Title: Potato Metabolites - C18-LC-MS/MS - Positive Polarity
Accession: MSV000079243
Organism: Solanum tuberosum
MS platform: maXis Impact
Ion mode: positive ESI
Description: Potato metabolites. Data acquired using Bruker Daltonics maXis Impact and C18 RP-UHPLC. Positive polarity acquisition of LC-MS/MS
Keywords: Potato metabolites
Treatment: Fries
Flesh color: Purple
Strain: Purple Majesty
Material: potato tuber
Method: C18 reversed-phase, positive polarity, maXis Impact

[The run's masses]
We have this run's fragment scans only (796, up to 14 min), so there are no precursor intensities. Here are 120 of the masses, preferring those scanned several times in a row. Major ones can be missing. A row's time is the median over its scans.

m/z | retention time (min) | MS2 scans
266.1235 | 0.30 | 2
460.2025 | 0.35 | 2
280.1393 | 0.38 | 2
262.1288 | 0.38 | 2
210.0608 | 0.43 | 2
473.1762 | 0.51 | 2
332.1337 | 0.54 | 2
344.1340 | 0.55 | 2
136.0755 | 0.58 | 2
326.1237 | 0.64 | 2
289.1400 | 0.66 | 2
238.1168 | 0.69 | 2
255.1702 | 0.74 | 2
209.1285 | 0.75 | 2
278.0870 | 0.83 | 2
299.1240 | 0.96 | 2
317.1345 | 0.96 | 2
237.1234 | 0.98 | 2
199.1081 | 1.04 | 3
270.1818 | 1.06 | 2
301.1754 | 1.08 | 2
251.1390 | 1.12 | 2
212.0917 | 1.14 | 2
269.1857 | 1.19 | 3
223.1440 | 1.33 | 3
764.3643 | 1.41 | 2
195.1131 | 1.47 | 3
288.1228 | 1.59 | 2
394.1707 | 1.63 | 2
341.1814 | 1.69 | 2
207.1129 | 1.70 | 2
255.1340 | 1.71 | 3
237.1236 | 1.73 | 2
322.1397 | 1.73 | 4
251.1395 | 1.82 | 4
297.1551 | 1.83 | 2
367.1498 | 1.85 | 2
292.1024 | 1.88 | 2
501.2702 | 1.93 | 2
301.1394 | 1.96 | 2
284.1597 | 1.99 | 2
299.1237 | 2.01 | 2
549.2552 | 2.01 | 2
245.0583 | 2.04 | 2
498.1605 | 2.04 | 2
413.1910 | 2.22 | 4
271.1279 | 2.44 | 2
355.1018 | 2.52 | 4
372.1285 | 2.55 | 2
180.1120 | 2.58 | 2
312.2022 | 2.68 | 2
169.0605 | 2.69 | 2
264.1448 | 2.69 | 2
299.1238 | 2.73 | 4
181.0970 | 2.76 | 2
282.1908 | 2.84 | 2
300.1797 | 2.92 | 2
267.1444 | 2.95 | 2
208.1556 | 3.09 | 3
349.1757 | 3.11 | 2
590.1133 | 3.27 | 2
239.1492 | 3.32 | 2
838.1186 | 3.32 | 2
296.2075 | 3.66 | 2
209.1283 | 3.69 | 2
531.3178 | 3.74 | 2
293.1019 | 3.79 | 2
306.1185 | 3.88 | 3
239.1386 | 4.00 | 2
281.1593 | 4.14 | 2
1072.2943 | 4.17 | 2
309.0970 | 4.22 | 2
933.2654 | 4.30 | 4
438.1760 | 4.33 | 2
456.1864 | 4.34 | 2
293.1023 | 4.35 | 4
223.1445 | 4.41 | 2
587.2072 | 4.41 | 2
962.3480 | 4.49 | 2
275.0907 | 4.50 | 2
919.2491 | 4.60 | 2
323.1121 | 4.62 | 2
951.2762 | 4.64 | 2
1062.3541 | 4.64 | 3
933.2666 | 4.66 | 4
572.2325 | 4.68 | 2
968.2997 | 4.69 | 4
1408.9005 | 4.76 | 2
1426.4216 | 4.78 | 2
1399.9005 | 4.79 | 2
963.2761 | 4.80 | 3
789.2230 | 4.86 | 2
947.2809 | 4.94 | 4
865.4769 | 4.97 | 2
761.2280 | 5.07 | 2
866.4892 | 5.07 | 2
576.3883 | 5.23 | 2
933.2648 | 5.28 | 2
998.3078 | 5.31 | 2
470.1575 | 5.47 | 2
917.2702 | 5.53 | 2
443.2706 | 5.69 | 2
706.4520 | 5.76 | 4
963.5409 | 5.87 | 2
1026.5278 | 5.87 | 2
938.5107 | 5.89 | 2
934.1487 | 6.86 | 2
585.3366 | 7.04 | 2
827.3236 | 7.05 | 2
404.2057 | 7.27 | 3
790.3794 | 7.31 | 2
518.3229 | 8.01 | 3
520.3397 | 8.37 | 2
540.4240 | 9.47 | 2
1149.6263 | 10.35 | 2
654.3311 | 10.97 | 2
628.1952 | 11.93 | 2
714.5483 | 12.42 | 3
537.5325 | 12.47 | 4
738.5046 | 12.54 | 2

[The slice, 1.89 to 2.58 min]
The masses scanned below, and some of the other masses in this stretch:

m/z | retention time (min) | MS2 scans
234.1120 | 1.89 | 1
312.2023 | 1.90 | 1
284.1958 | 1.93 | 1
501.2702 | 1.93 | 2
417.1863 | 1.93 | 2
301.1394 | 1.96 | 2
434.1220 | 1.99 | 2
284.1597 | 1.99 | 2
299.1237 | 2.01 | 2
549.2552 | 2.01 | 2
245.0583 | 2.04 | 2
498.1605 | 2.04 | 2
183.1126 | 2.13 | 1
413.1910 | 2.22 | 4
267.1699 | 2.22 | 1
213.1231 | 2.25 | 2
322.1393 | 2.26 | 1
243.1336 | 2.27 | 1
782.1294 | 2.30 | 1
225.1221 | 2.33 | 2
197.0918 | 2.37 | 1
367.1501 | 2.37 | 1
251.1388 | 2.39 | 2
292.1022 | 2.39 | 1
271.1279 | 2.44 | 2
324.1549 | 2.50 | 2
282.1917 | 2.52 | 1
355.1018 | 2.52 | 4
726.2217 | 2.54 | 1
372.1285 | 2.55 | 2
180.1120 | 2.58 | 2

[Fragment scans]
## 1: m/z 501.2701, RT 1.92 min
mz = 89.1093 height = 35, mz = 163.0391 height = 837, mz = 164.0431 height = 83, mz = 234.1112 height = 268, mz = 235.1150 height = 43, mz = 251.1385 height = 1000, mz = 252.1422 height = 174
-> The ion is C26H37N4O6+. Confidence 1.00. Likely class: Cinnamic acids and derivatives.
Peaks: 163.0391 C9H7O3+; 234.1112 C13H16NO3+; 251.1385 C13H19N2O3+

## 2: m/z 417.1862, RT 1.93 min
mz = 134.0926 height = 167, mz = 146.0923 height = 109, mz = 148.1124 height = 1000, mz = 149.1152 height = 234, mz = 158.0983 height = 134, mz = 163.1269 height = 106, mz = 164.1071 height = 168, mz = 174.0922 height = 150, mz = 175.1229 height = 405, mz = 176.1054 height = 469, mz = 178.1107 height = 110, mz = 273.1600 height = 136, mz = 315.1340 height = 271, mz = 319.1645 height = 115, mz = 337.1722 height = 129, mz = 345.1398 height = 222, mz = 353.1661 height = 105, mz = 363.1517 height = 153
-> Low-mass fragments fit 164.1071 C10H14NO+, 148.1124 C10H14N+.

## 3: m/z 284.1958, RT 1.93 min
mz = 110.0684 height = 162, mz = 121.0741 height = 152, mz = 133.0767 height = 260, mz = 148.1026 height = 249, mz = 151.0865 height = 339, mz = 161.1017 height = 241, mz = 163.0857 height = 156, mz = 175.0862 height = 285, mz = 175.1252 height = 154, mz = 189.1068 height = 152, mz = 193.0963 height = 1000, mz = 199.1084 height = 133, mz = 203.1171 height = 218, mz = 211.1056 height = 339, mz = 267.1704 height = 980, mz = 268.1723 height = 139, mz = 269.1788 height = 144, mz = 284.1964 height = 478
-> Best ion formula, uncertain: C14H26N3O3+. This scan alone may not settle the call.

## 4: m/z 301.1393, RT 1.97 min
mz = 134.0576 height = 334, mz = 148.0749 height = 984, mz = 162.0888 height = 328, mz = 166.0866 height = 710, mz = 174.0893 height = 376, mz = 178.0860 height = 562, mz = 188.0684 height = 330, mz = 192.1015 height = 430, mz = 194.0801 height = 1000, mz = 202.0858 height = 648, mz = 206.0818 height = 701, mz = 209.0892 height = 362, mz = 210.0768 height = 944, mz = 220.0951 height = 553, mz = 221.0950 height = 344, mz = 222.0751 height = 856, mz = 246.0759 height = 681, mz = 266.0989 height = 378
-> Precursor loses C3H9NO2 to 210.0768. Low-mass fragments fit 166.0866 C9H12NO2+.

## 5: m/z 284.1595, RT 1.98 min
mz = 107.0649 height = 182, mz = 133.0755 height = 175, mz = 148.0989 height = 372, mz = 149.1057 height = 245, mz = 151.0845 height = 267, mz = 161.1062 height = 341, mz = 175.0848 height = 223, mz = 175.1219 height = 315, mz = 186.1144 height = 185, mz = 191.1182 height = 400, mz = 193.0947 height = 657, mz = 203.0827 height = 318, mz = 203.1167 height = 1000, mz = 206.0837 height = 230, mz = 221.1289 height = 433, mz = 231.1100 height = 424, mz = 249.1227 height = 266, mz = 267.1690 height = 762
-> Precursor loses H2O + NH3 to 249.1227. Low-mass fragments fit 161.1062 C10H13N2+, 133.0755 C8H9N2+.

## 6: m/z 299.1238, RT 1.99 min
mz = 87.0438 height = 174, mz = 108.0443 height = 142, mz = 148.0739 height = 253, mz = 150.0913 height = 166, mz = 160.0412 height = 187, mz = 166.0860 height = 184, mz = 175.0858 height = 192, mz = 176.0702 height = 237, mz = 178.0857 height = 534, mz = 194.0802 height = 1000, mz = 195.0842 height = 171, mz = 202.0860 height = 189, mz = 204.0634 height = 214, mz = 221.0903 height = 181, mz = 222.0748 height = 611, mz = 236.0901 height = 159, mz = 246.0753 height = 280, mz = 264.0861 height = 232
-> Best ion formula, uncertain: C13H19N2O6+. Confidence 0.81.
Peaks: 87.0438 C4H7O2+; 108.0443 C6H6NO+; 150.0913 C9H12NO+; 166.0860 C9H12NO2+; 175.0858 C10H11N2O+; 176.0702 C10H10NO2+; 178.0857 C10H12NO2+; 194.0802 C10H12NO3+; 202.0860 C12H12NO2+; 222.0748 C11H12NO4+; 236.0901 C12H14NO4+; 246.0753 C13H12NO4+; 264.0861 C13H14NO5+

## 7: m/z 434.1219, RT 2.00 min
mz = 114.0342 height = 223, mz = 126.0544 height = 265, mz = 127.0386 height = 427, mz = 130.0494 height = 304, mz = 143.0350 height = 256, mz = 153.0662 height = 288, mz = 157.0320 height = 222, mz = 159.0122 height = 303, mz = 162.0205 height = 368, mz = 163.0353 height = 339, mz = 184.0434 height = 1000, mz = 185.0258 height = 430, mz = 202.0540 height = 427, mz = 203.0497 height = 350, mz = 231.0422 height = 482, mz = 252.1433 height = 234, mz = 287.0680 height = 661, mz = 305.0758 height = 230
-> C16H24N3O9S+; most likely C16H23N3O9S as [M+H]+. No structure assigned. Confidence 0.72. Likely class: Carboxylic acids and derivatives.
Peaks: 126.0544 C6H8NO2+; 127.0386 C6H7O3+; 130.0494 C5H8NO3+; 153.0662 C7H9N2O2+; 157.0320 C7H9O2S+; 163.0353 C4H7N2O5+; 185.0258 C8H9O3S+; 287.0680 C11H15N2O5S+; 305.0758 C14H13N2O6+

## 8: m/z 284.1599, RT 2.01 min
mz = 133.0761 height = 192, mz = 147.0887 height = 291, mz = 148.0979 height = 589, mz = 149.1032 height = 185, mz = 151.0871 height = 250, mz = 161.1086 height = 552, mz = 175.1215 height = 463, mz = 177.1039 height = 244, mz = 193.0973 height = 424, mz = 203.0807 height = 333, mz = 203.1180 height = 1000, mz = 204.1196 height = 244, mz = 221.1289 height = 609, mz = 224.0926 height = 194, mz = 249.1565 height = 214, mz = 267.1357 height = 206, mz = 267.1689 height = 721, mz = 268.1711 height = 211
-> Precursor loses C3H9NO2 to 193.0973. Low-mass fragments fit 133.0761 C8H9N2+.

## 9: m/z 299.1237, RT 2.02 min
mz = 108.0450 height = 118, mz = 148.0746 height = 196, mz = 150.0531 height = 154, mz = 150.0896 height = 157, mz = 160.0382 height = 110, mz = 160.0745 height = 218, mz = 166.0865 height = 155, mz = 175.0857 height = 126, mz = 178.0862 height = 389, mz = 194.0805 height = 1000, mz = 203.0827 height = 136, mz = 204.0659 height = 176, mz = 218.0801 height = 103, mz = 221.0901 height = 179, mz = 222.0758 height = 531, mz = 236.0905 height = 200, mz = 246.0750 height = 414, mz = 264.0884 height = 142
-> Best ion formula, uncertain: C13H19N2O6+. Confidence 0.81.
Peaks: 108.0450 C6H6NO+; 148.0746 C9H10NO+; 160.0382 C9H6NO2+; 160.0745 C10H10NO+; 166.0865 C9H12NO2+; 175.0857 C10H11N2O+; 178.0862 C10H12NO2+; 194.0805 C10H12NO3+; 204.0659 C11H10NO3+; 218.0801 C12H12NO3+; 222.0758 C11H12NO4+; 236.0905 C12H14NO4+; 246.0750 C13H12NO4+

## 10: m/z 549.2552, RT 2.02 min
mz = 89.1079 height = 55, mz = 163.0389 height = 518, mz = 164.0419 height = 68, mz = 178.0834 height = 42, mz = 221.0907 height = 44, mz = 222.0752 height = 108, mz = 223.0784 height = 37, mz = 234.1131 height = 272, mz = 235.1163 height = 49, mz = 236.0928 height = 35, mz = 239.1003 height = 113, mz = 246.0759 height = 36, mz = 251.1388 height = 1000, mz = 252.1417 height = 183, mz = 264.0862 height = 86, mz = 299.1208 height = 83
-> C26H37N4O9+; most likely C26H36N4O9 as [M+H]+. No structure assigned. Confidence 0.93.
Peaks: 89.1079 C4H13N2+; 163.0389 C9H7O3+; 221.0907 C11H13N2O3+; 222.0752 C11H12NO4+; 234.1131 C13H16NO3+; 251.1388 C13H19N2O3+; 264.0862 C13H14NO5+

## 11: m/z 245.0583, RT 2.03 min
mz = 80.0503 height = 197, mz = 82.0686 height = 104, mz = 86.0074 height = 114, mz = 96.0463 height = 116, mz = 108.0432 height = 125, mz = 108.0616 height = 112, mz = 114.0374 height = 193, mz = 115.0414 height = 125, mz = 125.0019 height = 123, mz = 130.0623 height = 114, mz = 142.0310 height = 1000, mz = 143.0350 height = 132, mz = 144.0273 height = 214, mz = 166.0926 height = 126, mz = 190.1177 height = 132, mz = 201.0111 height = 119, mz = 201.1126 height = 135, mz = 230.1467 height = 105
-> Best ion formula, uncertain: C9H13N2O4S+. Confidence 0.56.
Peaks: 108.0432 C6H6NO+; 114.0374 C5H8NS+; 115.0414 C8H5N+•; 142.0310 C6H8NOS+

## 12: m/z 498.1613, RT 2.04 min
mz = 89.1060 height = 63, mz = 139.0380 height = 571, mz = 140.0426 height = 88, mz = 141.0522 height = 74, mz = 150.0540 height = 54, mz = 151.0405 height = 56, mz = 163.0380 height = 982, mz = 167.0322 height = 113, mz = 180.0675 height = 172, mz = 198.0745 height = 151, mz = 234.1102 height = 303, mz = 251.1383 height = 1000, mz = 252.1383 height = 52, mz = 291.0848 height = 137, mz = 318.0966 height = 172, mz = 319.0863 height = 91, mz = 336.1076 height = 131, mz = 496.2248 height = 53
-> Precursor loses C6H10O5 to 336.1076, C6H12O6 to 318.0966.

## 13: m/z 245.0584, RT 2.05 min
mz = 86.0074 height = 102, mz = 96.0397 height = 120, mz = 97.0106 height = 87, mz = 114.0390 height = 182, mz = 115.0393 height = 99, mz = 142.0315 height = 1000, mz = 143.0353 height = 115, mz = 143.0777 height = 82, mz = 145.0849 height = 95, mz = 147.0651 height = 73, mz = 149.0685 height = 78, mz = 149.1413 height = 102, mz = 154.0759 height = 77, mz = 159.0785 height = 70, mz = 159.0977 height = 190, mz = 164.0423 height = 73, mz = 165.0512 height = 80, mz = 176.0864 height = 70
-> Best ion formula, uncertain: C9H13N2O4S+. Confidence 0.59.
Peaks: 97.0106 C5H5S+; 115.0393 C5H7O3+; 142.0315 C6H8NOS+; 145.0849 C7H13O3+; 147.0651 C6H11O4+

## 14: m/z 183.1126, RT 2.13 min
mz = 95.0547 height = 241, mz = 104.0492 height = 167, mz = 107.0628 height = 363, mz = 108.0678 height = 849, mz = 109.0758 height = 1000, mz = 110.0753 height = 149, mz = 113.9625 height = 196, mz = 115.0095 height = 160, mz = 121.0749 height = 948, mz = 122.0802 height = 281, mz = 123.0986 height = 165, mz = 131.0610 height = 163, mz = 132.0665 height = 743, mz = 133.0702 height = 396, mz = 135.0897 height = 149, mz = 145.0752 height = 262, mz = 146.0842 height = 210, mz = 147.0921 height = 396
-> C9H15N2O2+; most likely C9H14N2O2 as [M+H]+. No structure assigned.

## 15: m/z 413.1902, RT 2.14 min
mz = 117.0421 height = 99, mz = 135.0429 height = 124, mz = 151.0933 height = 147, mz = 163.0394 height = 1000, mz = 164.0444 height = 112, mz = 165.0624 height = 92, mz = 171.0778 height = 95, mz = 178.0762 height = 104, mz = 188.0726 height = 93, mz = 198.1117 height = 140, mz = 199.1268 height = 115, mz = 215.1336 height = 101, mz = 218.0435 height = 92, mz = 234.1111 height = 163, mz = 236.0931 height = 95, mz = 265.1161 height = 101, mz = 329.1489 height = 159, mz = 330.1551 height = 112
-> C19H29N2O8+; most likely C19H28N2O8 as [M+H]+. No structure assigned. This scan alone may not settle the call. Confidence 0.80.
Peaks: 135.0429 C8H7O2+; 163.0394 C9H7O3+; 198.1117 C10H16NO3+; 218.0435 C11H8NO4+; 234.1111 C13H16NO3+; 329.1489 C18H21N2O4+; 330.1551 C15H24NO7+
Structure candidates for C19H28N2O8 [M+H]+, most likely first: O=C(C=Cc1ccc(O)c(O)c1)NCCCCNCC(=O)C(O)C(O)C(O)CO (in silico): 13%; other: 87%

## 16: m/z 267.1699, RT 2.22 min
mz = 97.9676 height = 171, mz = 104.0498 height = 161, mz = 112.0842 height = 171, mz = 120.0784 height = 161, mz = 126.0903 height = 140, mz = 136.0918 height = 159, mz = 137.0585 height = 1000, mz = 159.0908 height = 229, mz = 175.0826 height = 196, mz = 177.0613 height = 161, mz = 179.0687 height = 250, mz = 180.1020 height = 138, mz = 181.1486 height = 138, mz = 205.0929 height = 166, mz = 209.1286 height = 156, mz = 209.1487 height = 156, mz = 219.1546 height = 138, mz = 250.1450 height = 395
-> C14H23N2O3+; most likely C14H22N2O3 as [M+H]+. No structure assigned.

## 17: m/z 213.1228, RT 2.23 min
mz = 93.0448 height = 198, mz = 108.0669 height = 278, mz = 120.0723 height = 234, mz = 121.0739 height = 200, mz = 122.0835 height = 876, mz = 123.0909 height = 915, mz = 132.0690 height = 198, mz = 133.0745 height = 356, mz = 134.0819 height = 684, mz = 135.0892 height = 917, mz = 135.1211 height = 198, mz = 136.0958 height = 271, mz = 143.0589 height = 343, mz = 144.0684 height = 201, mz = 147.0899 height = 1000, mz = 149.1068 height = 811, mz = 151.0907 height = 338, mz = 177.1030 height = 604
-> The ion is C10H17N2O3+. Another ion of the same compound would help confirm this.

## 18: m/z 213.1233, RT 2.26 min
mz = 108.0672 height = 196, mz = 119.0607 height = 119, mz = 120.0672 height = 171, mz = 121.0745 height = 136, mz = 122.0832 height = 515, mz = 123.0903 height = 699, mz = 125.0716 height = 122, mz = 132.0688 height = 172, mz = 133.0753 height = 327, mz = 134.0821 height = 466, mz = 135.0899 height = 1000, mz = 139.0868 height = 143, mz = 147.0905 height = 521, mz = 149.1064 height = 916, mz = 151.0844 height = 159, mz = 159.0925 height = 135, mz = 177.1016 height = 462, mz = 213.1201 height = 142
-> C10H17N2O3+; most likely C10H16N2O3 as [M+H]+. No structure assigned. Confidence 0.96. Likely class: Diazines.
Peaks: 108.0672 C6H8N2+•; 119.0607 C7H7N2+; 120.0672 C7H8N2+•; 122.0832 C7H10N2+•; 125.0716 C6H9N2O+; 132.0688 C8H8N2+•; 133.0753 C8H9N2+; 139.0868 C7H11N2O+; 147.0905 C9H11N2+; 149.1064 C9H13N2+; 177.1016 C10H13N2O+
Structure candidates for C10H16N2O3 [M+H]+, most likely first: 4-(5,6-dimethylpyrazin-2-yl)butane-1,2,3-triol, Cc1ncc(CC(O)C(O)CO)nc1C: 13%; Cc1cnc(C)c(CC(O)C(O)CO)n1 (in silico): 6%; Cc1cnc(CC(O)C(O)CO)c(C)n1 (in silico): 3%; other: 78%

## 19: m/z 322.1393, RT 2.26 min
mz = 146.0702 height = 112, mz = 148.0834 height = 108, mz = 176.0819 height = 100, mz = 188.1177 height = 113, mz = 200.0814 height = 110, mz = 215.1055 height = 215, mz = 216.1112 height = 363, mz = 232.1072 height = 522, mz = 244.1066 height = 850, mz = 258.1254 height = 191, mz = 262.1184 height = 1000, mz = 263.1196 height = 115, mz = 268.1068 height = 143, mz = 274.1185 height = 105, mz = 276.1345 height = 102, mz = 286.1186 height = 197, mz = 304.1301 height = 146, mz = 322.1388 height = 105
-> C15H20N3O5+; most likely C15H19N3O5 as [M+H]+. No structure assigned. Confidence 0.95.
Peaks: 146.0702 C8H8N3+; 176.0819 C9H10N3O+; 188.1177 C11H14N3+; 200.0814 C11H10N3O+; 215.1055 C14H15O2+; 232.1072 C12H14N3O2+; 244.1066 C13H14N3O2+; 262.1184 C13H16N3O3+; 268.1068 C15H14N3O2+; 274.1185 C14H16N3O3+; 276.1345 C14H18N3O3+; 286.1186 C15H16N3O3+; 304.1301 C15H18N3O4+; 322.1388 C15H20N3O5+ (precursor)

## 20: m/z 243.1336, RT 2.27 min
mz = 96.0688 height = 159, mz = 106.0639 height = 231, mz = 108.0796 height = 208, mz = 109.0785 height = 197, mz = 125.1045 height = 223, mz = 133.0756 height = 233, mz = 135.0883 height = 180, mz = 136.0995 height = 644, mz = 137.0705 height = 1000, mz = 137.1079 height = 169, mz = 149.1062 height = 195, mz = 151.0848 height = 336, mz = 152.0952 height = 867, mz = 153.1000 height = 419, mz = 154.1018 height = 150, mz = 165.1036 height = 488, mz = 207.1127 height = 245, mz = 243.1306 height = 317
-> Best ion formula, uncertain: C11H19N2O4+. Another ion of the same compound would help confirm this.

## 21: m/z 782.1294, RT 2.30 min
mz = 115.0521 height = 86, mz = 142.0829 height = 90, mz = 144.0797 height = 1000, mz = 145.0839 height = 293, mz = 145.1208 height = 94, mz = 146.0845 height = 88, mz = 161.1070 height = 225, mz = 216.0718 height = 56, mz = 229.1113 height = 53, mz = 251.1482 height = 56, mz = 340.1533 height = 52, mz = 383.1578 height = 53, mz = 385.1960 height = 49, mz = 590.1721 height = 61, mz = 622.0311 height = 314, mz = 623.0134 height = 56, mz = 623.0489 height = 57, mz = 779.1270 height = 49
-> Low-mass fragments fit 161.1070 C10H13N2+, 144.0797 C10H10N+.

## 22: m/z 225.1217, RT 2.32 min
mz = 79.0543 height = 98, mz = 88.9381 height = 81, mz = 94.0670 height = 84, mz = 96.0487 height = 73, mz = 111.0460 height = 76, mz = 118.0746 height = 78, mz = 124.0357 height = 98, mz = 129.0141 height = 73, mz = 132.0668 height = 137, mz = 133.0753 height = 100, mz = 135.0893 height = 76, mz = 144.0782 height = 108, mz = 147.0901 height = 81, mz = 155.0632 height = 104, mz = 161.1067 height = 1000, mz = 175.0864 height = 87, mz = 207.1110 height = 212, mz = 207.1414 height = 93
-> Precursor loses H2O to 207.1110, CH2O2 + H2O to 161.1067. Low-mass fragments fit 161.1067 C10H13N2+, 133.0753 C8H9N2+, 79.0543 C6H7+.

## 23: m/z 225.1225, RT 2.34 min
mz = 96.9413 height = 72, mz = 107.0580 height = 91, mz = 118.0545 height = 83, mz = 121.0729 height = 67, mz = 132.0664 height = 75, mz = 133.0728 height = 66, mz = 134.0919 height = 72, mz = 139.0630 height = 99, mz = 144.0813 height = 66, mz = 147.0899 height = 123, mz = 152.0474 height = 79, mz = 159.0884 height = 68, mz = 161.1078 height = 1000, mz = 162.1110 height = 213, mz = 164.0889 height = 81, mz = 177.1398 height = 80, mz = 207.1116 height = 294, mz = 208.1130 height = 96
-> Best ion formula, uncertain: C11H17N2O3+. Confidence 0.68.
Peaks: 144.0813 C10H10N+; 161.1078 C10H13N2+; 207.1116 C11H15N2O2+

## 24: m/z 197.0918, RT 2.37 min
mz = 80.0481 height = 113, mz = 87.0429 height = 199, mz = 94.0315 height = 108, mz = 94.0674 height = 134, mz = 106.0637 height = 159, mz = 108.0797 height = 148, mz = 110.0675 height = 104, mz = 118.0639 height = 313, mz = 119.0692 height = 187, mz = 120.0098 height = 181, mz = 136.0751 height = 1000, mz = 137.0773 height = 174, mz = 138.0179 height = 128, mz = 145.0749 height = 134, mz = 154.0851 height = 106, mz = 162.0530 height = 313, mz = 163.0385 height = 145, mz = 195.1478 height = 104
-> C9H13N2O3+; most likely C9H12N2O3 as [M+H]+. No structure assigned. Confidence 0.83.
Peaks: 87.0429 C4H7O2+; 108.0797 C7H10N+; 118.0639 C8H8N+; 119.0692 C5H11O3+; 136.0751 C8H10NO+; 138.0179 C6H4NO3+; 154.0851 C8H12NO2+

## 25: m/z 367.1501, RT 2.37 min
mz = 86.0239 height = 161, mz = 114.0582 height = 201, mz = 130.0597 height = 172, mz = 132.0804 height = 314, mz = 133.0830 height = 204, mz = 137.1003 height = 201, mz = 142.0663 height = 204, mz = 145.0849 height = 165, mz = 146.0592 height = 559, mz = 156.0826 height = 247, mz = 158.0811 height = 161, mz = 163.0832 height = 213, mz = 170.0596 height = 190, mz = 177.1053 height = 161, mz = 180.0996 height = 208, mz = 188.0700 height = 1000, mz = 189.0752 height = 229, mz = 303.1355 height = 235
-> Best ion formula, uncertain: C17H23N2O7+. Confidence 0.61.
Peaks: 86.0239 C3H4NO2+; 132.0804 C9H10N+; 145.0849 C7H13O3+; 146.0592 C9H8NO+; 158.0811 C7H12NO3+; 170.0596 C11H8NO+; 188.0700 C11H10NO2+
Structure candidates for C17H22N2O7 [M+H]+, most likely first: O=C(O)C(Cc1c[nH]c2ccccc12)NCC(=O)C(O)C(O)C(O)CO: 27%; N-(1-Deoxy-1-fructosyl)tryptophan, O=C(O)C(Cc1c[nH]c2ccccc12)NCC1(O)OC(CO)C(O)C1O: 3%; other: 70%

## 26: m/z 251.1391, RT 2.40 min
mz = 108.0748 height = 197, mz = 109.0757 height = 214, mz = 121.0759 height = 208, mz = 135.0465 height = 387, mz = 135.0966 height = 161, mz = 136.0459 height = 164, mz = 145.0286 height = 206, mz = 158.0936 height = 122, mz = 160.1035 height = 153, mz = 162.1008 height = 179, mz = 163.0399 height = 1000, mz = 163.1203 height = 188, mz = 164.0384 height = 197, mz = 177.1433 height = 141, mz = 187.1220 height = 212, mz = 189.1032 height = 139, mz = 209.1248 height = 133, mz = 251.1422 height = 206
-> Best ion formula, uncertain: C13H19N2O3+.

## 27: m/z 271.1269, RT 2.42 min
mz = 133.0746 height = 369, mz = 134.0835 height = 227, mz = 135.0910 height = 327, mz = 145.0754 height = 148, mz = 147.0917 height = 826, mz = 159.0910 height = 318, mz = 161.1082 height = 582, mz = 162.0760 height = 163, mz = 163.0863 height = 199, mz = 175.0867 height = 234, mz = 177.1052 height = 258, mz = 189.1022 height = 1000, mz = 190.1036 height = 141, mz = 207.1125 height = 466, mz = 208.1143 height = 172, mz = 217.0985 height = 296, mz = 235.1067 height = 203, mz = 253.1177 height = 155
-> C12H19N2O5+; most likely C12H18N2O5 as [M+H]+. No structure assigned. Confidence 0.95.
Peaks: 134.0835 C8H10N2+•; 135.0910 C8H11N2+; 145.0754 C9H9N2+; 147.0917 C9H11N2+; 159.0910 C10H11N2+; 162.0760 C6H12NO4+; 163.0863 C9H11N2O+; 175.0867 C10H11N2O+; 189.1022 C11H13N2O+; 207.1125 C11H15N2O2+; 235.1067 C12H15N2O3+; 253.1177 C12H17N2O4+

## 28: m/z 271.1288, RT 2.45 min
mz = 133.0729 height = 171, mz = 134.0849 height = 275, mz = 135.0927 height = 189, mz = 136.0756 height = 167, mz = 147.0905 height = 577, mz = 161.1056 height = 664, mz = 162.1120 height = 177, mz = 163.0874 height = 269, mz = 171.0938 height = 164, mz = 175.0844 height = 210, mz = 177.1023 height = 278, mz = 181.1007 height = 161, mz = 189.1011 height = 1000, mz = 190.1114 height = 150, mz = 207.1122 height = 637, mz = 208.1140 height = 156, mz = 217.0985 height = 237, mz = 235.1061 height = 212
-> Precursor loses CH2O2 + H2O to 207.1122. Low-mass fragments fit 136.0756 C8H10NO+. Commonly read as 136.0756 (tyrosine immonium), though other structures fit.

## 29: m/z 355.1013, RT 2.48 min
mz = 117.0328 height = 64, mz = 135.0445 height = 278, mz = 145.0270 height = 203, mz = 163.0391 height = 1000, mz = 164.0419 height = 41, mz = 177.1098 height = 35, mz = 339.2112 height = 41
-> Best ion formula, uncertain: C16H19O9+. Another ion of the same compound would help confirm this. Confidence 0.84.
Peaks: 117.0328 C8H5O+; 135.0445 C8H7O2+; 163.0391 C9H7O3+

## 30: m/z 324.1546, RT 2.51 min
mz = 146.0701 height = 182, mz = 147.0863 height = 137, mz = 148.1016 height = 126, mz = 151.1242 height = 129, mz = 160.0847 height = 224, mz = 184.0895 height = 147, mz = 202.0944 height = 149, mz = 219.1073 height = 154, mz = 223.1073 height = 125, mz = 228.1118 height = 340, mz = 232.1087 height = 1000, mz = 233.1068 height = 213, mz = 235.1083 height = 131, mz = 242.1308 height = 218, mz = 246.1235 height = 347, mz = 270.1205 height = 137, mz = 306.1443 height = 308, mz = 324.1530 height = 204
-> Ranked ion formulas (unconfirmed): C15H22N3O5+ 0.73. The first would be C15H21N3O5 as [M+H]+. Assuming C15H22N3O5+: assigned ions: 306.1443 C15H20N3O4+, 246.1235 C13H16N3O2+, 235.1083 C12H15N2O3+, 228.1118 C13H14N3O+, 223.1073 C11H15N2O3+, 146.0701 C8H8N3+. Precursor loses H2O to 306.1443.

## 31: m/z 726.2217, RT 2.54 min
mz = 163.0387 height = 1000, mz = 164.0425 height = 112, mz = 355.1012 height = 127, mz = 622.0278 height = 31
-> C32H40NO18+; most likely C32H36O18 as [M+NH4]+. No structure assigned. Confidence 0.94. Likely class: Organooxygen compounds.
Peaks: 163.0387 C9H7O3+; 355.1012 C16H19O9+

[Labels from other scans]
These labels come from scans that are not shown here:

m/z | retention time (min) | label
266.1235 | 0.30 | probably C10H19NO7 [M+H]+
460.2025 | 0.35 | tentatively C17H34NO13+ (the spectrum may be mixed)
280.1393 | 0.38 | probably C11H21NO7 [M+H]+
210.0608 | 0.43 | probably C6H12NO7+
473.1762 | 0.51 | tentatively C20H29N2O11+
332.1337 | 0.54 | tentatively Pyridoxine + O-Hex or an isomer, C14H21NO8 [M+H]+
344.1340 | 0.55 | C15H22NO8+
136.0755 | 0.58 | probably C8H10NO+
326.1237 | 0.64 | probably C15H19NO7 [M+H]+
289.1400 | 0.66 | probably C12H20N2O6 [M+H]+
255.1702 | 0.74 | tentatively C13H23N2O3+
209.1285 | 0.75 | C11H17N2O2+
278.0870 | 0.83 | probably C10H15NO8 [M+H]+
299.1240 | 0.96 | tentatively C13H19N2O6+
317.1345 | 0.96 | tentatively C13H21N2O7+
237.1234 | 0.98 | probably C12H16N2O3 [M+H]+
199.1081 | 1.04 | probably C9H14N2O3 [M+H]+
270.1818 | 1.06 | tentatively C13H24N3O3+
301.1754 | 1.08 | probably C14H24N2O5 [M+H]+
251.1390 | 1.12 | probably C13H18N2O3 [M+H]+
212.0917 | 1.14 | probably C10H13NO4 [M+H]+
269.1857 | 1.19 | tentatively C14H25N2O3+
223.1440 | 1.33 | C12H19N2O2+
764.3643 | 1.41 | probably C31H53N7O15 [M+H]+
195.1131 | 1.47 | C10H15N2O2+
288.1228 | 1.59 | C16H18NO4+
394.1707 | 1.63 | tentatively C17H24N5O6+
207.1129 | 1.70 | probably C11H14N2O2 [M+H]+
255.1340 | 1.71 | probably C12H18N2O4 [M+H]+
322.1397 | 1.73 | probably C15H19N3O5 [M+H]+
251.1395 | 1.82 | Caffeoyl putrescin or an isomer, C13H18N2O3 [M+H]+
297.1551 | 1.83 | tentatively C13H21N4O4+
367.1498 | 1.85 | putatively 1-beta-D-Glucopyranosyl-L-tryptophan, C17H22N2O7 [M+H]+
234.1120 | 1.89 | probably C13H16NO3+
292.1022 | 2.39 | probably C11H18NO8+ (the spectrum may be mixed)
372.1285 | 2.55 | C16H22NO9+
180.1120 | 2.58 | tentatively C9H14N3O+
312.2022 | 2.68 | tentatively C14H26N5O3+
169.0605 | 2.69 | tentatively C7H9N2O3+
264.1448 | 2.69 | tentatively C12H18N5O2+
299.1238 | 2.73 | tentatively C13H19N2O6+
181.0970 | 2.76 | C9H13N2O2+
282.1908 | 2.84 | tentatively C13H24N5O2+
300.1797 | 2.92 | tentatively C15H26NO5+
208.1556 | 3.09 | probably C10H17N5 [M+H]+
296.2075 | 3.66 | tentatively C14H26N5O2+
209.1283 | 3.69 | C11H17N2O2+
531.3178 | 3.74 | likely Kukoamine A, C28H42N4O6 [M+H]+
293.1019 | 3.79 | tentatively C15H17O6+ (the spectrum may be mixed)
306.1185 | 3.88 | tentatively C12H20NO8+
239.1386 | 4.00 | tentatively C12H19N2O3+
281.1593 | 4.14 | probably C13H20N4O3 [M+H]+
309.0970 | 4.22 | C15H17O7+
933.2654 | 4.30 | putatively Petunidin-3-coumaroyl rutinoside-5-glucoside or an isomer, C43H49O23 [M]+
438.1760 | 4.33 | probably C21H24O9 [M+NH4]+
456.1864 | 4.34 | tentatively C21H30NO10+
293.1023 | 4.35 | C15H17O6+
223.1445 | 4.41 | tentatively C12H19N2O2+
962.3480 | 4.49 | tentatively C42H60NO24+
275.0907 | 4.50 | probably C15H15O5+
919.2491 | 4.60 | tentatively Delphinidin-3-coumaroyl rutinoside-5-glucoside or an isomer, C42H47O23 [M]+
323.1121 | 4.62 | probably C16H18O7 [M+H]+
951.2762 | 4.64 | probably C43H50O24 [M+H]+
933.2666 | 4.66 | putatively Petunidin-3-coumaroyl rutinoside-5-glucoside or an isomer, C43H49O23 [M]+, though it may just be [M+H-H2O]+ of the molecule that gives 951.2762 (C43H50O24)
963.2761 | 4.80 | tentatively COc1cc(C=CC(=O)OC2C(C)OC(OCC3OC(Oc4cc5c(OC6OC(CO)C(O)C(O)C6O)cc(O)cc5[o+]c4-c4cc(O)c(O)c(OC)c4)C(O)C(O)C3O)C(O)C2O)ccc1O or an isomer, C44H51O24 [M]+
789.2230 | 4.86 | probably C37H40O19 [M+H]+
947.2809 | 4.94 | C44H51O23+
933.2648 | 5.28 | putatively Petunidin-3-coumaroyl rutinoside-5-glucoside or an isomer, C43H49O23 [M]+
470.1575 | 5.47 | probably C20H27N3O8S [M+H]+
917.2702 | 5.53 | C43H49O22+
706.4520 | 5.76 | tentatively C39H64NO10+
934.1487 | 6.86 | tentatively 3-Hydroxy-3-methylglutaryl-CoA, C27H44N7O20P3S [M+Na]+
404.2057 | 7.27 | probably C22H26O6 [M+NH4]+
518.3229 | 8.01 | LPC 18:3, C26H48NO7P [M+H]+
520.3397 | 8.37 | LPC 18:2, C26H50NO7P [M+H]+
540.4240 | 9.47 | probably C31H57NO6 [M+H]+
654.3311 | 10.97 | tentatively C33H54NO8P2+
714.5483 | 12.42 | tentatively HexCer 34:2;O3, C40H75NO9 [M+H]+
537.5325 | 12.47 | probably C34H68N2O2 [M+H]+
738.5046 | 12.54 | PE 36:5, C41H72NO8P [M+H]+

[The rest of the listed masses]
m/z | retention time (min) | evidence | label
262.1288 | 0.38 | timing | probably [M+H-H2O]+ of the molecule that gives 280.1393 (C11H21NO7)
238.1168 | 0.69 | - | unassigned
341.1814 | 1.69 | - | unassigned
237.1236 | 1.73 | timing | probably [M+H-H2O]+ of the molecule that gives 255.1340 (C12H18N2O4)
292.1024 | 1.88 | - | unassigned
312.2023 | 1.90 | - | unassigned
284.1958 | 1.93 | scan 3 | tentatively C14H26N3O3+
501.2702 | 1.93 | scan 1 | C26H37N4O6+
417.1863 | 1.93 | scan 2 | unassigned
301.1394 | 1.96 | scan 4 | unassigned
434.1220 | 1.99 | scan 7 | probably C16H23N3O9S [M+H]+
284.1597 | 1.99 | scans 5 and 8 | unassigned
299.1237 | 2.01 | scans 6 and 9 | tentatively C13H19N2O6+
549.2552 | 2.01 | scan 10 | probably C26H36N4O9 [M+H]+
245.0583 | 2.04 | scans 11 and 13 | tentatively C9H13N2O4S+
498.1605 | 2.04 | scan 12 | unassigned
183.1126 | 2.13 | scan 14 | probably C9H14N2O2 [M+H]+
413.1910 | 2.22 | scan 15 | probably C19H28N2O8 [M+H]+
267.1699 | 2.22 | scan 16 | probably C14H22N2O3 [M+H]+
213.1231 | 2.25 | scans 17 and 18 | probably C10H16N2O3 [M+H]+
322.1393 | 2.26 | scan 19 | probably C15H19N3O5 [M+H]+
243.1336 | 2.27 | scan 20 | tentatively C11H19N2O4+
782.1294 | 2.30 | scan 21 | unassigned
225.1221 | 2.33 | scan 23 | tentatively C11H17N2O3+
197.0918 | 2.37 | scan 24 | probably C9H12N2O3 [M+H]+
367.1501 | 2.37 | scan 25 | tentatively C17H23N2O7+
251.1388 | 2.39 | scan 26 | tentatively C13H19N2O3+
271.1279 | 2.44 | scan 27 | probably C12H18N2O5 [M+H]+
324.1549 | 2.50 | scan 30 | unassigned
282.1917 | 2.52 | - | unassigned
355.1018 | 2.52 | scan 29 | tentatively C16H19O9+
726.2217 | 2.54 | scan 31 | probably C32H36O18 [M+NH4]+
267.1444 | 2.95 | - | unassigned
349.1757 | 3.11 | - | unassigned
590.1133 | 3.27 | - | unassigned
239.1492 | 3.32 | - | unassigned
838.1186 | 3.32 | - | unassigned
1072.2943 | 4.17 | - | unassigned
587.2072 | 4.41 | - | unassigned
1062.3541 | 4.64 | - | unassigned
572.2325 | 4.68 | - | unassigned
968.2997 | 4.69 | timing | probably [M+NH4]+ of the molecule that gives 951.2762 (C43H50O24)
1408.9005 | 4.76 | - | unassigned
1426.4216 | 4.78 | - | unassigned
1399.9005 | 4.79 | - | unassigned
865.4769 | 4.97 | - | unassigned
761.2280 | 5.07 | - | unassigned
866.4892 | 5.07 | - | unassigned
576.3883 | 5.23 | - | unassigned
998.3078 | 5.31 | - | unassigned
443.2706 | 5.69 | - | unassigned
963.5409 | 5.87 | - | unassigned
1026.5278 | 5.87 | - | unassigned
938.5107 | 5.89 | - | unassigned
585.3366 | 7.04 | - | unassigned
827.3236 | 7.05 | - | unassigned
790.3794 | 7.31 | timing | probably [2M+NH4]+ of the molecule that gives 404.2057 (C22H26O6)
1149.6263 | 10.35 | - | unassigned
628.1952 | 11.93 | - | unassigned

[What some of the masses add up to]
- At 0.38 min, 2 masses probably come from one molecule, C11H21NO7: 280.1393 [M+H]+ and 262.1288 [M+H-H2O]+.
- At 1.71 min, 2 masses probably come from one molecule, C12H18N2O4: 255.1340 [M+H]+ and 237.1236 [M+H-H2O]+.
- At 4.64 min, 2 masses probably come from one molecule, C43H50O24: 951.2762 [M+H]+ and 968.2997 [M+NH4]+.
- At 7.27 min, 2 masses probably come from one molecule, C22H26O6: 404.2057 [M+NH4]+ and 790.3794 [2M+NH4]+.